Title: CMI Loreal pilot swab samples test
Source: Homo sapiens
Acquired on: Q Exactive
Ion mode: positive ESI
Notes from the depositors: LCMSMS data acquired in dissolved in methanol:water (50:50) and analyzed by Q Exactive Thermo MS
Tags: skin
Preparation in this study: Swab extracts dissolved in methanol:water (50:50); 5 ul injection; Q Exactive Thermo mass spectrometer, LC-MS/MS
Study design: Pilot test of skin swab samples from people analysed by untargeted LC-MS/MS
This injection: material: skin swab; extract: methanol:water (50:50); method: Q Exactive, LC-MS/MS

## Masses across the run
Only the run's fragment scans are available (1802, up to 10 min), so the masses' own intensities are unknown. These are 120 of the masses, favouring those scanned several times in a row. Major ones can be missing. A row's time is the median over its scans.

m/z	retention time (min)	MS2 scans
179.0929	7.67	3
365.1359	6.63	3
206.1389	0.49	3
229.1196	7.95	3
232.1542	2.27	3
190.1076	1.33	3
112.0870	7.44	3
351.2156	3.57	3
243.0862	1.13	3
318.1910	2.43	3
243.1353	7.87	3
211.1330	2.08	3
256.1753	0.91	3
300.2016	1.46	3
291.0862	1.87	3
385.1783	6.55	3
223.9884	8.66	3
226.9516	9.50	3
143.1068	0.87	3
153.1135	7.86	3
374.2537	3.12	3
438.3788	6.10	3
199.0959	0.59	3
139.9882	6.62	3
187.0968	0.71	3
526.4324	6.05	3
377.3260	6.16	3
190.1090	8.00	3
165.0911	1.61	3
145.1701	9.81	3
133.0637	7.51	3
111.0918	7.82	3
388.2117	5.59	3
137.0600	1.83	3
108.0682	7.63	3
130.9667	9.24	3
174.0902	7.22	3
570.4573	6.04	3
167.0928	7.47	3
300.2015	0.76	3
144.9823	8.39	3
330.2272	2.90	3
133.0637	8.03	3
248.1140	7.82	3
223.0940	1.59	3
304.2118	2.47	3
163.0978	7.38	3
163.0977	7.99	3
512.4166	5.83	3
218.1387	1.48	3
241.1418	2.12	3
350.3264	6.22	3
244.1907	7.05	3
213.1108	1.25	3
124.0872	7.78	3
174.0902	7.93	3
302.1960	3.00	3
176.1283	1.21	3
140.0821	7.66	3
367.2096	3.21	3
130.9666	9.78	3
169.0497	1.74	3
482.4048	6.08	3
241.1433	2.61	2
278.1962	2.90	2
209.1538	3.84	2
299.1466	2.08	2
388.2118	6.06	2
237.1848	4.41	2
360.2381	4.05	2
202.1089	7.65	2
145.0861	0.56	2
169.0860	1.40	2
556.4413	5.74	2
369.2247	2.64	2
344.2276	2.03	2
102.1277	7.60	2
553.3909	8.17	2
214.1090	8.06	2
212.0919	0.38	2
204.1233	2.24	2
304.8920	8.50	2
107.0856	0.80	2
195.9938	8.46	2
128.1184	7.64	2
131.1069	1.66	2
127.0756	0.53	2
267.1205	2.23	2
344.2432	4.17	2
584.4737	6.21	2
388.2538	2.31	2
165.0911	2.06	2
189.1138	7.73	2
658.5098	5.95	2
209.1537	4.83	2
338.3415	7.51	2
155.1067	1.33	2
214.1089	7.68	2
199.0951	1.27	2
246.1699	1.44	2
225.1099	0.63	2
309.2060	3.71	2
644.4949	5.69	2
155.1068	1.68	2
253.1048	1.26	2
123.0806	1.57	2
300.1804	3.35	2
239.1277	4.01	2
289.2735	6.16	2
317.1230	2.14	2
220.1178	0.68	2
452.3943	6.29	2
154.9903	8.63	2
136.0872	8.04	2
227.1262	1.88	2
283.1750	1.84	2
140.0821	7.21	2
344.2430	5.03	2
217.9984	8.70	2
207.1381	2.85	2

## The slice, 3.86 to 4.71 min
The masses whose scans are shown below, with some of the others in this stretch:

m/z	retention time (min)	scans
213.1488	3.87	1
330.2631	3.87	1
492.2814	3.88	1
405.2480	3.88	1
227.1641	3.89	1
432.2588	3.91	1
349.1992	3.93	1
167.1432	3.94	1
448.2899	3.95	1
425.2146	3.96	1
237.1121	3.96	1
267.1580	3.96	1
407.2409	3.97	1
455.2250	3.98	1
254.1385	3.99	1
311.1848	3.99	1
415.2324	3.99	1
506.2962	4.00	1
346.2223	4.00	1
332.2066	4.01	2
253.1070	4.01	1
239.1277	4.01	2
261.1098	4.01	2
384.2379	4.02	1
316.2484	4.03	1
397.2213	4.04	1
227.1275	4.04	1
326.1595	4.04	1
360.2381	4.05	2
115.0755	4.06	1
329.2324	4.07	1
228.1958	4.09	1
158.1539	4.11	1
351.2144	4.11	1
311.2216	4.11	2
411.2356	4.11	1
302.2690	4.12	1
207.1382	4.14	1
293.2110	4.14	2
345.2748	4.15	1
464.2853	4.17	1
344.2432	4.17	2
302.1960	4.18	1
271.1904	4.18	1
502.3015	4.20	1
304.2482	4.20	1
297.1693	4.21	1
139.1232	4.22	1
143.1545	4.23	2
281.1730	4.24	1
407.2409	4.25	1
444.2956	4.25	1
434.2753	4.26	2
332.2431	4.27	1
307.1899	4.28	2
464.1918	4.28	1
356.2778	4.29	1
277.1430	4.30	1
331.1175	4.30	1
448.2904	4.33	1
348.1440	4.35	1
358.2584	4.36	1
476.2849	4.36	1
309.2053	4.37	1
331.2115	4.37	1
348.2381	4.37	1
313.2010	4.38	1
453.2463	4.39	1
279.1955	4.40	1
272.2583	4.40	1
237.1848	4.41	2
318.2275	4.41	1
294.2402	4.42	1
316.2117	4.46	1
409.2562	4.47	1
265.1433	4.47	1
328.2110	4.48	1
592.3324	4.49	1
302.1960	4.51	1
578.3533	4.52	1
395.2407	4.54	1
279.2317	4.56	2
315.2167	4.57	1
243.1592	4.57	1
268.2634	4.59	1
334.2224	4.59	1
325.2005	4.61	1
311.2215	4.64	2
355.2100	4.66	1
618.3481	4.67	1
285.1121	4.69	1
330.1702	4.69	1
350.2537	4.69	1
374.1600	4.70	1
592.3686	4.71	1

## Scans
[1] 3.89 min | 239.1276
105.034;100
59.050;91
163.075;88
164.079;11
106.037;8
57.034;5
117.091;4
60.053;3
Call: Ion C13H19O4+, likely [M+H]+ of C13H18O4; structure open. Class: Benzene and substituted derivatives.
Peak assignments:
m/z 57.034 C3H5O+
m/z 59.050 C3H7O+
m/z 105.034 C7H5O+
m/z 163.075 C10H11O2+
Structure candidates for C13H18O4 [M+H]+, most likely first:
1-(1-hydroxypropan-2-yloxy)propan-2-yl benzoate, CC(CO)OCC(C)OC(=O)c1ccccc1 5%
3-(3-hydroxypropoxy)propyl benzoate, O=C(OCCCOCCCO)c1ccccc1 4%
1-(2-hydroxypropoxy)propan-2-yl benzoate, CC(O)COCC(C)OC(=O)c1ccccc1 3%
not listed 88%

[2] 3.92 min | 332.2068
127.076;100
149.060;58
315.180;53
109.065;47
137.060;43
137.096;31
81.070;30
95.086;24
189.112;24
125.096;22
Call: The ion is C16H30NO6+.
Peak assignments:
m/z 81.070 C6H9+
m/z 95.086 C7H11+
m/z 109.065 C7H9O+
m/z 125.096 C8H13O+
m/z 127.076 C7H11O2+
m/z 137.060 C8H9O2+
m/z 137.096 C9H13O+
m/z 149.060 C9H9O2+
m/z 189.112 C9H17O4+
m/z 315.180 C16H27O6+

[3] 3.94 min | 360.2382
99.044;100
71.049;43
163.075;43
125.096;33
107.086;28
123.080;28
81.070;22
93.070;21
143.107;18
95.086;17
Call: Ion C18H34NO6+, likely [M+NH4]+ of C18H30O6; structure open.
Peak assignments:
m/z 71.049 C4H7O+
m/z 81.070 C6H9+
m/z 93.070 C7H9+
m/z 95.086 C7H11+
m/z 99.044 C5H7O2+
m/z 107.086 C8H11+
m/z 123.080 C8H11O+
m/z 125.096 C8H13O+
m/z 143.107 C8H15O2+
m/z 163.075 C10H11O2+

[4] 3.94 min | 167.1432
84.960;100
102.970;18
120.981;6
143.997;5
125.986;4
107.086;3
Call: Ion C11H19O+, likely [M+H]+ of C11H18O; structure open. Some main peaks are unassigned, so the spectrum may be mixed.

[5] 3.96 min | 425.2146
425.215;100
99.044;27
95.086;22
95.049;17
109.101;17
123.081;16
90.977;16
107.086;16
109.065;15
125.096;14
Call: Ion formula probably C20H34NaO8+.
Peak assignments:
m/z 95.049 C6H7O+
m/z 95.086 C7H11+
m/z 99.044 C5H7O2+
m/z 107.086 C8H11+
m/z 109.065 C7H9O+
m/z 109.101 C8H13+
m/z 123.081 C8H11O+
m/z 125.096 C8H13O+
m/z 425.215 C20H34NaO8+ precursor

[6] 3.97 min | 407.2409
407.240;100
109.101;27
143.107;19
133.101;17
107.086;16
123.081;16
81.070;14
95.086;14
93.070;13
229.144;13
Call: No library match. Formula: undetermined. Fragments with one fitting formula: 143.107 C8H15O2+, 133.101 C10H13+, 123.081 C8H11O+, 109.101 C8H13+, 107.086 C8H11+, 95.086 C7H11+, 93.070 C7H9+, 81.070 C6H9+.

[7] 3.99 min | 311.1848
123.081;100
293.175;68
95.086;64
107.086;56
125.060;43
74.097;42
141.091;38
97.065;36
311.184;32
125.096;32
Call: Ion C17H27O5+, likely [M+H]+ of C17H26O5; structure open.
Peak assignments:
m/z 95.086 C7H11+
m/z 97.065 C6H9O+
m/z 107.086 C8H11+
m/z 123.081 C8H11O+
m/z 125.060 C7H9O2+
m/z 125.096 C8H13O+
m/z 141.091 C8H13O2+
m/z 293.175 C17H25O4+
m/z 311.184 C17H27O5+ precursor

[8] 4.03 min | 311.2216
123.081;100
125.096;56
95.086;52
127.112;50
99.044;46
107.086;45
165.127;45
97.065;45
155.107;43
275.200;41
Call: The ion is C18H31O4+.
Peak assignments:
m/z 95.086 C7H11+
m/z 97.065 C6H9O+
m/z 99.044 C5H7O2+
m/z 107.086 C8H11+
m/z 123.081 C8H11O+
m/z 125.096 C8H13O+
m/z 127.112 C8H15O+
m/z 155.107 C9H15O2+
m/z 165.127 C11H17O+
m/z 275.200 C18H27O2+

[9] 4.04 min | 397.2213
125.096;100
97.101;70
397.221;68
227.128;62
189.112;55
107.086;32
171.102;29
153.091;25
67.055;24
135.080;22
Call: Ion formula probably C21H33O7+. This ion alone may not settle the call.
Peak assignments:
m/z 67.055 C5H7+
m/z 97.101 C7H13+
m/z 107.086 C8H11+
m/z 125.096 C8H13O+
m/z 135.080 C9H11O+
m/z 153.091 C9H13O2+
m/z 171.102 C9H15O3+
m/z 189.112 C9H17O4+
m/z 227.128 C12H19O4+
m/z 397.221 C21H33O7+ precursor

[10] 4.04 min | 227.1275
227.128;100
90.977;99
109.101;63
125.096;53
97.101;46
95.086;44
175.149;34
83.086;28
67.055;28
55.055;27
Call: Ion C12H19O4+, likely [M+H]+ of C12H18O4; structure open.
Peak assignments:
m/z 55.055 C4H7+
m/z 67.055 C5H7+
m/z 83.086 C6H11+
m/z 95.086 C7H11+
m/z 97.101 C7H13+
m/z 109.101 C8H13+
m/z 125.096 C8H13O+
m/z 227.128 C12H19O4+ precursor

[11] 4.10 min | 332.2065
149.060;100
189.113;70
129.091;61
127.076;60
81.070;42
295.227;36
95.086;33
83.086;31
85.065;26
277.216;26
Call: Ion C16H30NO6+, likely [M+NH4]+ of C16H26O6; structure open.
Peak assignments:
m/z 81.070 C6H9+
m/z 83.086 C6H11+
m/z 85.065 C5H9O+
m/z 95.086 C7H11+
m/z 127.076 C7H11O2+
m/z 129.091 C7H13O2+
m/z 149.060 C9H9O2+
m/z 189.113 C9H17O4+

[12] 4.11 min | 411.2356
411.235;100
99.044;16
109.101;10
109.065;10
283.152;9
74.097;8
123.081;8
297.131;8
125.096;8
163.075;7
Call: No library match. Formula: undetermined. Fragments with one fitting formula: 125.096 C8H13O+, 123.081 C8H11O+, 109.101 C8H13+, 109.065 C7H9O+, 99.044 C5H7O2+, 74.097 C4H12N+.

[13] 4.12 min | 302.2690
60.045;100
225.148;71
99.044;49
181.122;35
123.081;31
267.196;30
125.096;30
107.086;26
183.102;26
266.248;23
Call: Ion C17H36NO3+, likely [M+H]+ of C17H35NO3; structure open. A better scan would help confirm this.
Peak assignments:
m/z 60.045 C2H6NO+
m/z 99.044 C5H7O2+
m/z 107.086 C8H11+
m/z 123.081 C8H11O+
m/z 125.096 C8H13O+
m/z 266.248 C17H32NO+

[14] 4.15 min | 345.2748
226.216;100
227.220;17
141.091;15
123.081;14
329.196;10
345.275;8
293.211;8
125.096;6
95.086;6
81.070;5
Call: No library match. Tentative formulas, best first: C18H37N2O4+, score 0.33. Fragments with one fitting formula: 141.091 C8H13O2+, 125.096 C8H13O+, 123.081 C8H11O+, 95.086 C7H11+, 81.070 C6H9+.

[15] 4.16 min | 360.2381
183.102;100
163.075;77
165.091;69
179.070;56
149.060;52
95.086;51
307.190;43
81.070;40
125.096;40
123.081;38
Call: Ion formula probably C18H34NO6+.
Peak assignments:
m/z 81.070 C6H9+
m/z 95.086 C7H11+
m/z 123.081 C8H11O+
m/z 125.096 C8H13O+
m/z 149.060 C9H9O2+
m/z 163.075 C10H11O2+
m/z 165.091 C10H13O2+
m/z 179.070 C10H11O3+
m/z 183.102 C10H15O3+
m/z 307.190 C18H27O4+

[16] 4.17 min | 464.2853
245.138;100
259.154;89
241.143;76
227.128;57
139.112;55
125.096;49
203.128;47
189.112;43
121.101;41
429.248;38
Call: Ion formula probably C22H42NO9+.
Peak assignments:
m/z 121.101 C9H13+
m/z 125.096 C8H13O+
m/z 139.112 C9H15O+
m/z 189.112 C9H17O4+
m/z 203.128 C10H19O4+
m/z 227.128 C12H19O4+
m/z 241.143 C13H21O4+
m/z 245.138 C12H21O5+
m/z 259.154 C13H23O5+
m/z 429.248 C22H37O8+

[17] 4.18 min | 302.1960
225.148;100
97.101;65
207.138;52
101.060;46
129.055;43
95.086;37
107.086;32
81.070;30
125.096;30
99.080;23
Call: The ion is C15H28NO5+.
Peak assignments:
m/z 81.070 C6H9+
m/z 95.086 C7H11+
m/z 97.101 C7H13+
m/z 99.080 C6H11O+
m/z 101.060 C5H9O2+
m/z 107.086 C8H11+
m/z 125.096 C8H13O+
m/z 129.055 C6H9O3+
m/z 207.138 C13H19O2+
m/z 225.148 C13H21O3+

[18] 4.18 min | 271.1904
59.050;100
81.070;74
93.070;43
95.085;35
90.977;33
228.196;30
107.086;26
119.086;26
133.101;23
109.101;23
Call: Ion C15H27O4+, likely [M+H]+ of C15H26O4; structure open.
Peak assignments:
m/z 59.050 C3H7O+
m/z 81.070 C6H9+
m/z 93.070 C7H9+
m/z 95.085 C7H11+
m/z 107.086 C8H11+
m/z 109.101 C8H13+
m/z 119.086 C9H11+
m/z 133.101 C10H13+

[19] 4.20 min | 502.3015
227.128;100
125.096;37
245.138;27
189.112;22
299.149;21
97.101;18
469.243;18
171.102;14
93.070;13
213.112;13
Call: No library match. Tentative formulas, best first: C25H44NO9+, score 0.62. If C25H44NO9+: assigned product ions: 299.149 C15H23O6+, 245.138 C12H21O5+, 227.128 C12H19O4+, 213.112 C11H17O4+, 189.112 C9H17O4+, 171.102 C9H15O3+, 125.096 C8H13O+, 97.101 C7H13+, 93.070 C7H9+.

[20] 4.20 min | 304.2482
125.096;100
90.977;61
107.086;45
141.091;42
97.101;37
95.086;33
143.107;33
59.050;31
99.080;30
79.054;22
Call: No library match. Formula: undetermined. Fragments with one fitting formula: 143.107 C8H15O2+, 99.080 C6H11O+, 97.101 C7H13+, 95.086 C7H11+, 79.054 C6H7+, 59.050 C3H7O+.

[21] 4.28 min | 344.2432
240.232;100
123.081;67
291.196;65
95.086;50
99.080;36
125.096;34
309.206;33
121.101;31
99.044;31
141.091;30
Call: The ion is C18H34NO5+.
Peak assignments:
m/z 95.086 C7H11+
m/z 99.044 C5H7O2+
m/z 99.080 C6H11O+
m/z 121.101 C9H13+
m/z 123.081 C8H11O+
m/z 125.096 C8H13O+
m/z 141.091 C8H13O2+
m/z 240.232 C15H30NO+
m/z 291.196 C18H27O3+
m/z 309.206 C18H29O4+

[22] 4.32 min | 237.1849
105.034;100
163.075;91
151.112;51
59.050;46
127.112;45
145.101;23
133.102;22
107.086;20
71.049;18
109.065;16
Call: Ion C15H25O2+, likely [M+H]+ of C15H24O2; structure open.
Peak assignments:
m/z 59.050 C3H7O+
m/z 71.049 C4H7O+
m/z 105.034 C7H5O+
m/z 107.086 C8H11+
m/z 109.065 C7H9O+
m/z 127.112 C8H15O+
m/z 133.102 C10H13+
m/z 151.112 C10H15O+

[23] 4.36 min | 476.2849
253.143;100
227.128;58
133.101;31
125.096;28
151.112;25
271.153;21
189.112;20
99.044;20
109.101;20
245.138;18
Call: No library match. Tentative formulas, best first: C23H42NO9+, score 0.67. If right, neutral C23H38O9, [M+NH4]+. If C23H42NO9+: assigned ions: 253.143 C14H21O4+, 245.138 C12H21O5+, 227.128 C12H19O4+, 189.112 C9H17O4+, 151.112 C10H15O+, 133.101 C10H13+, 125.096 C8H13O+, 109.101 C8H13+, 99.044 C5H7O2+.

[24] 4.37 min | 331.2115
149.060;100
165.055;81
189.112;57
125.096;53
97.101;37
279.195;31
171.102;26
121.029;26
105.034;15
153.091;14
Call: Ion C17H31O6+, likely [M+H]+ of C17H30O6; structure open.
Peak assignments:
m/z 97.101 C7H13+
m/z 105.034 C7H5O+
m/z 121.029 C7H5O2+
m/z 125.096 C8H13O+
m/z 149.060 C9H9O2+
m/z 153.091 C9H13O2+
m/z 165.055 C9H9O3+
m/z 171.102 C9H15O3+
m/z 189.112 C9H17O4+

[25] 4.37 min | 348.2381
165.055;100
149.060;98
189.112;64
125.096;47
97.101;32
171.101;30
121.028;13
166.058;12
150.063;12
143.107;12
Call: Comes out with scan 24, and the two masses fit one molecule, C17H30O6, as [M+H]+ there and [M+NH4]+ here. That would make the ion C17H34NO6+.
Peak assignments:
m/z 97.101 C7H13+
m/z 121.028 C7H5O2+
m/z 125.096 C8H13O+
m/z 143.107 C8H15O2+
m/z 149.060 C9H9O2+
m/z 165.055 C9H9O3+
m/z 171.101 C9H15O3+
m/z 189.112 C9H17O4+

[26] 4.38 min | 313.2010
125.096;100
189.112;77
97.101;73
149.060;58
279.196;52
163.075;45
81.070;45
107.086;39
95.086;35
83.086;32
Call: Elutes with scan 24, and the two masses fit one molecule, C17H30O6, as [M+H]+ there and [M+H-H2O]+ here. So this ion is probably C17H29O5+.
Peak assignments:
m/z 81.070 C6H9+
m/z 83.086 C6H11+
m/z 95.086 C7H11+
m/z 97.101 C7H13+
m/z 107.086 C8H11+
m/z 125.096 C8H13O+
m/z 149.060 C9H9O2+
m/z 163.075 C10H11O2+
m/z 189.112 C9H17O4+

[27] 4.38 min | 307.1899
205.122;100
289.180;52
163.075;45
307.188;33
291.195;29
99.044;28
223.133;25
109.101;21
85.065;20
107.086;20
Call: The ion is C18H27O4+.
Peak assignments:
m/z 85.065 C5H9O+
m/z 99.044 C5H7O2+
m/z 107.086 C8H11+
m/z 109.101 C8H13+
m/z 163.075 C10H11O2+
m/z 205.122 C13H17O2+
m/z 223.133 C13H19O3+
m/z 289.180 C18H25O3+
m/z 307.188 C18H27O4+ precursor

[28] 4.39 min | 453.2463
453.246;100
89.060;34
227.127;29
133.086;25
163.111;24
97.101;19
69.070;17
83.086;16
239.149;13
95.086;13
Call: The ion is C22H38NaO8+. This ion alone may not settle the call.
Peak assignments:
m/z 69.070 C5H9+
m/z 83.086 C6H11+
m/z 89.060 C4H9O2+
m/z 95.086 C7H11+
m/z 97.101 C7H13+
m/z 133.086 C6H13O3+
m/z 163.111 C11H15O+
m/z 227.127 C12H19O4+
m/z 239.149 C10H23O6+
m/z 453.246 C22H38NaO8+ precursor

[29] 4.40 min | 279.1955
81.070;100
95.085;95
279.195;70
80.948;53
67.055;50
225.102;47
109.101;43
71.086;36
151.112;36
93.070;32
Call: The ion is C17H27O3+.
Peak assignments:
m/z 67.055 C5H7+
m/z 71.086 C5H11+
m/z 81.070 C6H9+
m/z 93.070 C7H9+
m/z 95.085 C7H11+
m/z 109.101 C8H13+
m/z 151.112 C10H15O+
m/z 279.195 C17H27O3+ precursor

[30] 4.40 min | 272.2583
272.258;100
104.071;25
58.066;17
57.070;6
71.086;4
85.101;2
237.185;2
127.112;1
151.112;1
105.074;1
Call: [M+H]+ of C16H33NO2; probably 2-(Dodecyldimethylammonio)acetate, CCCCCCCCCCCC[N+](C)(C)CC(=O)[O-] or a near isomer. Class: Carboxylic acids and derivatives.
Peak assignments:
m/z 57.070 C4H9+
m/z 58.066 C3H8N+
m/z 71.086 C5H11+
m/z 85.101 C6H13+
m/z 104.071 C4H10NO2+
m/z 272.258 C16H34NO2+ precursor

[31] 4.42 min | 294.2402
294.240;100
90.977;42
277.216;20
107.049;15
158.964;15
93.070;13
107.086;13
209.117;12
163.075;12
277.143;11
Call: Comes out with scan 30, and together they fit one molecule, C16H33NO2, as [M+H]+ there and [M+Na]+ here. That would make the ion C16H33NNaO2+.
Peak assignments:
m/z 93.070 C7H9+
m/z 107.086 C8H11+
m/z 294.240 C16H33NNaO2+ precursor

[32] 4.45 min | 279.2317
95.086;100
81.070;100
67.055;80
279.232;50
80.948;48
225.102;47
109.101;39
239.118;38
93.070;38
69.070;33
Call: The ion is C18H31O2+.
Peak assignments:
m/z 67.055 C5H7+
m/z 69.070 C5H9+
m/z 81.070 C6H9+
m/z 93.070 C7H9+
m/z 95.086 C7H11+
m/z 109.101 C8H13+
m/z 279.232 C18H31O2+ precursor

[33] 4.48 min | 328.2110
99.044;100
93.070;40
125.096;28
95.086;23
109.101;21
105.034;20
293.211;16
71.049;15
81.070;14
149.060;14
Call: Ion C17H30NO5+, likely [M+NH4]+ of C17H26O5; structure open. A better scan would help confirm this.
Peak assignments:
m/z 71.049 C4H7O+
m/z 81.070 C6H9+
m/z 93.070 C7H9+
m/z 95.086 C7H11+
m/z 99.044 C5H7O2+
m/z 105.034 C7H5O+
m/z 109.101 C8H13+
m/z 125.096 C8H13O+
m/z 149.060 C9H9O2+

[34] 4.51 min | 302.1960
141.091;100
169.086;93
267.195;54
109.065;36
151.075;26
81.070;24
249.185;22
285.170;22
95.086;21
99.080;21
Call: Ion C15H28NO5+, likely [M+NH4]+ of C15H24O5; structure open.
Peak assignments:
m/z 81.070 C6H9+
m/z 95.086 C7H11+
m/z 99.080 C6H11O+
m/z 109.065 C7H9O+
m/z 141.091 C8H13O2+
m/z 151.075 C9H11O2+
m/z 169.086 C9H13O3+
m/z 285.170 C15H25O5+

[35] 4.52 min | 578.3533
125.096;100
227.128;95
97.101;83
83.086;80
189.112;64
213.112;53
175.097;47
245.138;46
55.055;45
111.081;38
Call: Ion formula probably C28H52NO11+.
Peak assignments:
m/z 55.055 C4H7+
m/z 83.086 C6H11+
m/z 97.101 C7H13+
m/z 111.081 C7H11O+
m/z 125.096 C8H13O+
m/z 175.097 C8H15O4+
m/z 189.112 C9H17O4+
m/z 213.112 C11H17O4+
m/z 227.128 C12H19O4+
m/z 245.138 C12H21O5+

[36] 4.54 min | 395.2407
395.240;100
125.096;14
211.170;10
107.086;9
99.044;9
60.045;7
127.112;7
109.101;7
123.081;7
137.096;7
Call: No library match. Formula: undetermined. Fragments with one fitting formula: 137.096 C9H13O+, 127.112 C8H15O+, 125.096 C8H13O+, 123.081 C8H11O+, 109.101 C8H13+, 107.086 C8H11+, 99.044 C5H7O2+, 60.045 C2H6NO+.

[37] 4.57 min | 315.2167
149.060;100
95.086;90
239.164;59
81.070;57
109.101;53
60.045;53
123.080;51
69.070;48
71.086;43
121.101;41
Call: Ion C17H31O5+, likely [M+H]+ of C17H30O5; structure open.
Peak assignments:
m/z 69.070 C5H9+
m/z 71.086 C5H11+
m/z 81.070 C6H9+
m/z 95.086 C7H11+
m/z 109.101 C8H13+
m/z 121.101 C9H13+
m/z 123.080 C8H11O+
m/z 149.060 C9H9O2+
m/z 239.164 C14H23O3+

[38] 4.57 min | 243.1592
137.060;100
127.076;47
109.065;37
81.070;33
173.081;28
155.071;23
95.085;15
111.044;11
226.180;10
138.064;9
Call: Ion C13H23O4+, likely [M+H]+ of C13H22O4; structure open.
Peak assignments:
m/z 81.070 C6H9+
m/z 95.085 C7H11+
m/z 109.065 C7H9O+
m/z 111.044 C6H7O2+
m/z 127.076 C7H11O2+
m/z 155.071 C8H11O3+
m/z 173.081 C8H13O4+

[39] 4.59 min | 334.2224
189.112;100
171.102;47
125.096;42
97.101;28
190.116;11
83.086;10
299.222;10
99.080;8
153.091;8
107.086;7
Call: Ion C16H32NO6+, likely [M+NH4]+ of C16H28O6; structure open.
Peak assignments:
m/z 83.086 C6H11+
m/z 97.101 C7H13+
m/z 99.080 C6H11O+
m/z 107.086 C8H11+
m/z 125.096 C8H13O+
m/z 153.091 C9H13O2+
m/z 171.102 C9H15O3+
m/z 189.112 C9H17O4+
Structure candidates for C16H28O6 [M+NH4]+, most likely first:
9-(hexanoyloxymethoxy)-9-oxononanoic acid, CCCCCC(=O)OCOC(=O)CCCCCCCC(=O)O 29%
not listed 71%

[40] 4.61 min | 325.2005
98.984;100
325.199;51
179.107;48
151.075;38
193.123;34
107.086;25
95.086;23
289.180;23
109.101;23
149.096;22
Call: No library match. Formula: undetermined. Precursor loses 2 H2O to 289.180. Fragments with one fitting formula: 151.075 C9H11O2+, 149.096 C10H13O+, 109.101 C8H13+, 107.086 C8H11+, 95.086 C7H11+.

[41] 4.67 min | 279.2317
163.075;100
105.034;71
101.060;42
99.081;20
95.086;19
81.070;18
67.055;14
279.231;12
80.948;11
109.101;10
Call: The ion is C18H31O2+.
Peak assignments:
m/z 67.055 C5H7+
m/z 81.070 C6H9+
m/z 95.086 C7H11+
m/z 99.081 C6H11O+
m/z 101.060 C5H9O2+
m/z 105.034 C7H5O+
m/z 109.101 C8H13+
m/z 279.231 C18H31O2+ precursor

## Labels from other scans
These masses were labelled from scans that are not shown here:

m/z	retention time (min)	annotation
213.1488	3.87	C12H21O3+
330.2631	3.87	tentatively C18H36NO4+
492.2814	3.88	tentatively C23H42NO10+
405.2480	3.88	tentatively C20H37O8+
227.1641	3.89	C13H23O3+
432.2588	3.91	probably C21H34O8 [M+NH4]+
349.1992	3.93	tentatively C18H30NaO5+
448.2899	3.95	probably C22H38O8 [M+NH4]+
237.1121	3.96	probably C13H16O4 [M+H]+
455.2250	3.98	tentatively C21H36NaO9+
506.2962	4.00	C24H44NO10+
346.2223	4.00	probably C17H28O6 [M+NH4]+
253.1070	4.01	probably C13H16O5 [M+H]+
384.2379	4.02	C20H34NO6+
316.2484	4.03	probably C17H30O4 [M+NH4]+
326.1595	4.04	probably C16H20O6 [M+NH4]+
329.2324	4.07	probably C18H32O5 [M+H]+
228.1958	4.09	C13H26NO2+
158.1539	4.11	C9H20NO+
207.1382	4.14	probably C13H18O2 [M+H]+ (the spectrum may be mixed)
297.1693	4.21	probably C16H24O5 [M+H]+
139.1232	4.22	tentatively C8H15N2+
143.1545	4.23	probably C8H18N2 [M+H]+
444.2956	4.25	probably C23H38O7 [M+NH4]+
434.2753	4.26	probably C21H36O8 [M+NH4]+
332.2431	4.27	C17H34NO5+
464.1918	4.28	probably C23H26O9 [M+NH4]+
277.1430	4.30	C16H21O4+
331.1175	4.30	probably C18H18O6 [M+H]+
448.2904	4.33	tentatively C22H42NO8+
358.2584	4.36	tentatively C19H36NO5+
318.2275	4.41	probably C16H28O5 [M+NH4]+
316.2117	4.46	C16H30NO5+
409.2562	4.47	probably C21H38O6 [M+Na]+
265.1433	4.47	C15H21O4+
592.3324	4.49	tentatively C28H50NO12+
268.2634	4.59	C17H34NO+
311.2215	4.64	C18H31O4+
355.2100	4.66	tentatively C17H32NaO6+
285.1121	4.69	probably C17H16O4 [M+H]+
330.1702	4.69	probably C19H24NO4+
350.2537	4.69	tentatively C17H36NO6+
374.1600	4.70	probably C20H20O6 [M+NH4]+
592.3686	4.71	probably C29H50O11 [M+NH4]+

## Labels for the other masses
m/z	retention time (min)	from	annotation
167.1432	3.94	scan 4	probably C11H18O [M+H]+ (the spectrum may be mixed)
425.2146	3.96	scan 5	tentatively C20H34NaO8+
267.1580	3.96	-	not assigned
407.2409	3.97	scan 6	not assigned
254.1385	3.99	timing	probably [M+NH4]+ of the molecule that gives 237.1121 (C13H16O4)
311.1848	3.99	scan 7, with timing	probably [M+H-H2O]+ of the molecule that gives 346.2223 (C17H28O6)
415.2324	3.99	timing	probably [M+H]+ of the molecule that gives 432.2588 (C21H34O8)
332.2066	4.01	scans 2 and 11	probably C16H26O6 [M+NH4]+
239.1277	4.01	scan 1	probably C13H18O4 [M+H]+
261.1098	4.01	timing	probably [M+Na]+ of the molecule that gives 239.1277 (C13H18O4)
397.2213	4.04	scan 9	tentatively C21H33O7+
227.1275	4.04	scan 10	probably C12H18O4 [M+H]+
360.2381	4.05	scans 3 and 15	probably C18H30O6 [M+NH4]+
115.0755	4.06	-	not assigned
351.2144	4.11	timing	probably [M+Na]+ of the molecule that gives 329.2324 (C18H32O5)
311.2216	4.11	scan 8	C18H31O4+
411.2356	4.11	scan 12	not assigned
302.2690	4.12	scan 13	probably C17H35NO3 [M+H]+
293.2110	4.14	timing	probably [M+H-2H2O]+ of the molecule that gives 329.2324 (C18H32O5)
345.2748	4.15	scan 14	not assigned
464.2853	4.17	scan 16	tentatively C22H42NO9+
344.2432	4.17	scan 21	C18H34NO5+
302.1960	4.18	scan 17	C15H28NO5+
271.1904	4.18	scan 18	probably C15H26O4 [M+H]+
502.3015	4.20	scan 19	not assigned
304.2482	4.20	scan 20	not assigned
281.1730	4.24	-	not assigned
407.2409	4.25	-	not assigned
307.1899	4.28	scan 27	C18H27O4+
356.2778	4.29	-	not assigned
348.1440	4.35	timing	probably [M+NH4]+ of the molecule that gives 331.1175 (C18H18O6)
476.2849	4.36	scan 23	not assigned
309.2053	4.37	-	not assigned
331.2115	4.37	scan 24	probably C17H30O6 [M+H]+
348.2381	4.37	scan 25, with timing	probably [M+NH4]+ of the molecule that gives 331.2115 (C17H30O6)
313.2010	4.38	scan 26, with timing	probably [M+H-H2O]+ of the molecule that gives 331.2115 (C17H30O6)
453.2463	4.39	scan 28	probably C22H38NaO8+
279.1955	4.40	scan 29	C17H27O3+
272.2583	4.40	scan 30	likely 2-(Dodecyldimethylammonio)acetate or an isomer, C16H33NO2 [M+H]+, usually a lab contaminant
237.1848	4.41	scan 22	probably C15H24O2 [M+H]+
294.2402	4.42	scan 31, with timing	probably [M+Na]+ of the molecule that gives 272.2583 (likely 2-(Dodecyldimethylammonio)acetate or an isomer), usually a lab contaminant
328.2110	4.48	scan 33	probably C17H26O5 [M+NH4]+
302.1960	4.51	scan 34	probably C15H24O5 [M+NH4]+
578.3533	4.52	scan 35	tentatively C28H52NO11+
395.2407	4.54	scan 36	not assigned
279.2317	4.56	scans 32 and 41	C18H31O2+
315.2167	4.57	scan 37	probably C17H30O5 [M+H]+
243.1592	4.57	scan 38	probably C13H22O4 [M+H]+
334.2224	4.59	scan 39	probably C16H28O6 [M+NH4]+
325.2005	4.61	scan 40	not assigned
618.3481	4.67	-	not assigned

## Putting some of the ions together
- At 3.91 min, 2 masses probably come from one molecule, C21H34O8: 432.2588 [M+NH4]+ and 415.2324 [M+H]+.
- At 3.96 min, 2 masses probably come from one molecule, C13H16O4: 237.1121 [M+H]+ and 254.1385 [M+NH4]+.
- At 4.00 min, 2 masses probably come from one molecule, C17H28O6: 346.2223 [M+NH4]+ and 311.1848 [M+H-H2O]+.
- At 4.01 min, 2 masses probably come from one molecule, C13H18O4: 239.1277 [M+H]+ and 261.1098 [M+Na]+.
- At 4.07 min, 3 masses probably come from one molecule, C18H32O5: 329.2324 [M+H]+, 351.2144 [M+Na]+ and 293.2110 [M+H-2H2O]+.
- At 4.30 min, 2 masses probably come from one molecule, C18H18O6: 331.1175 [M+H]+ and 348.1440 [M+NH4]+.
- At 4.37 min, 3 masses probably come from one molecule, C17H30O6: 331.2115 [M+H]+, 348.2381 [M+NH4]+ and 313.2010 [M+H-H2O]+.
- At 4.40 min, 2 masses probably come from one molecule, likely 2-(Dodecyldimethylammonio)acetate or an isomer (C16H33NO2), usually a lab contaminant: 272.2583 [M+H]+ and 294.2402 [M+Na]+.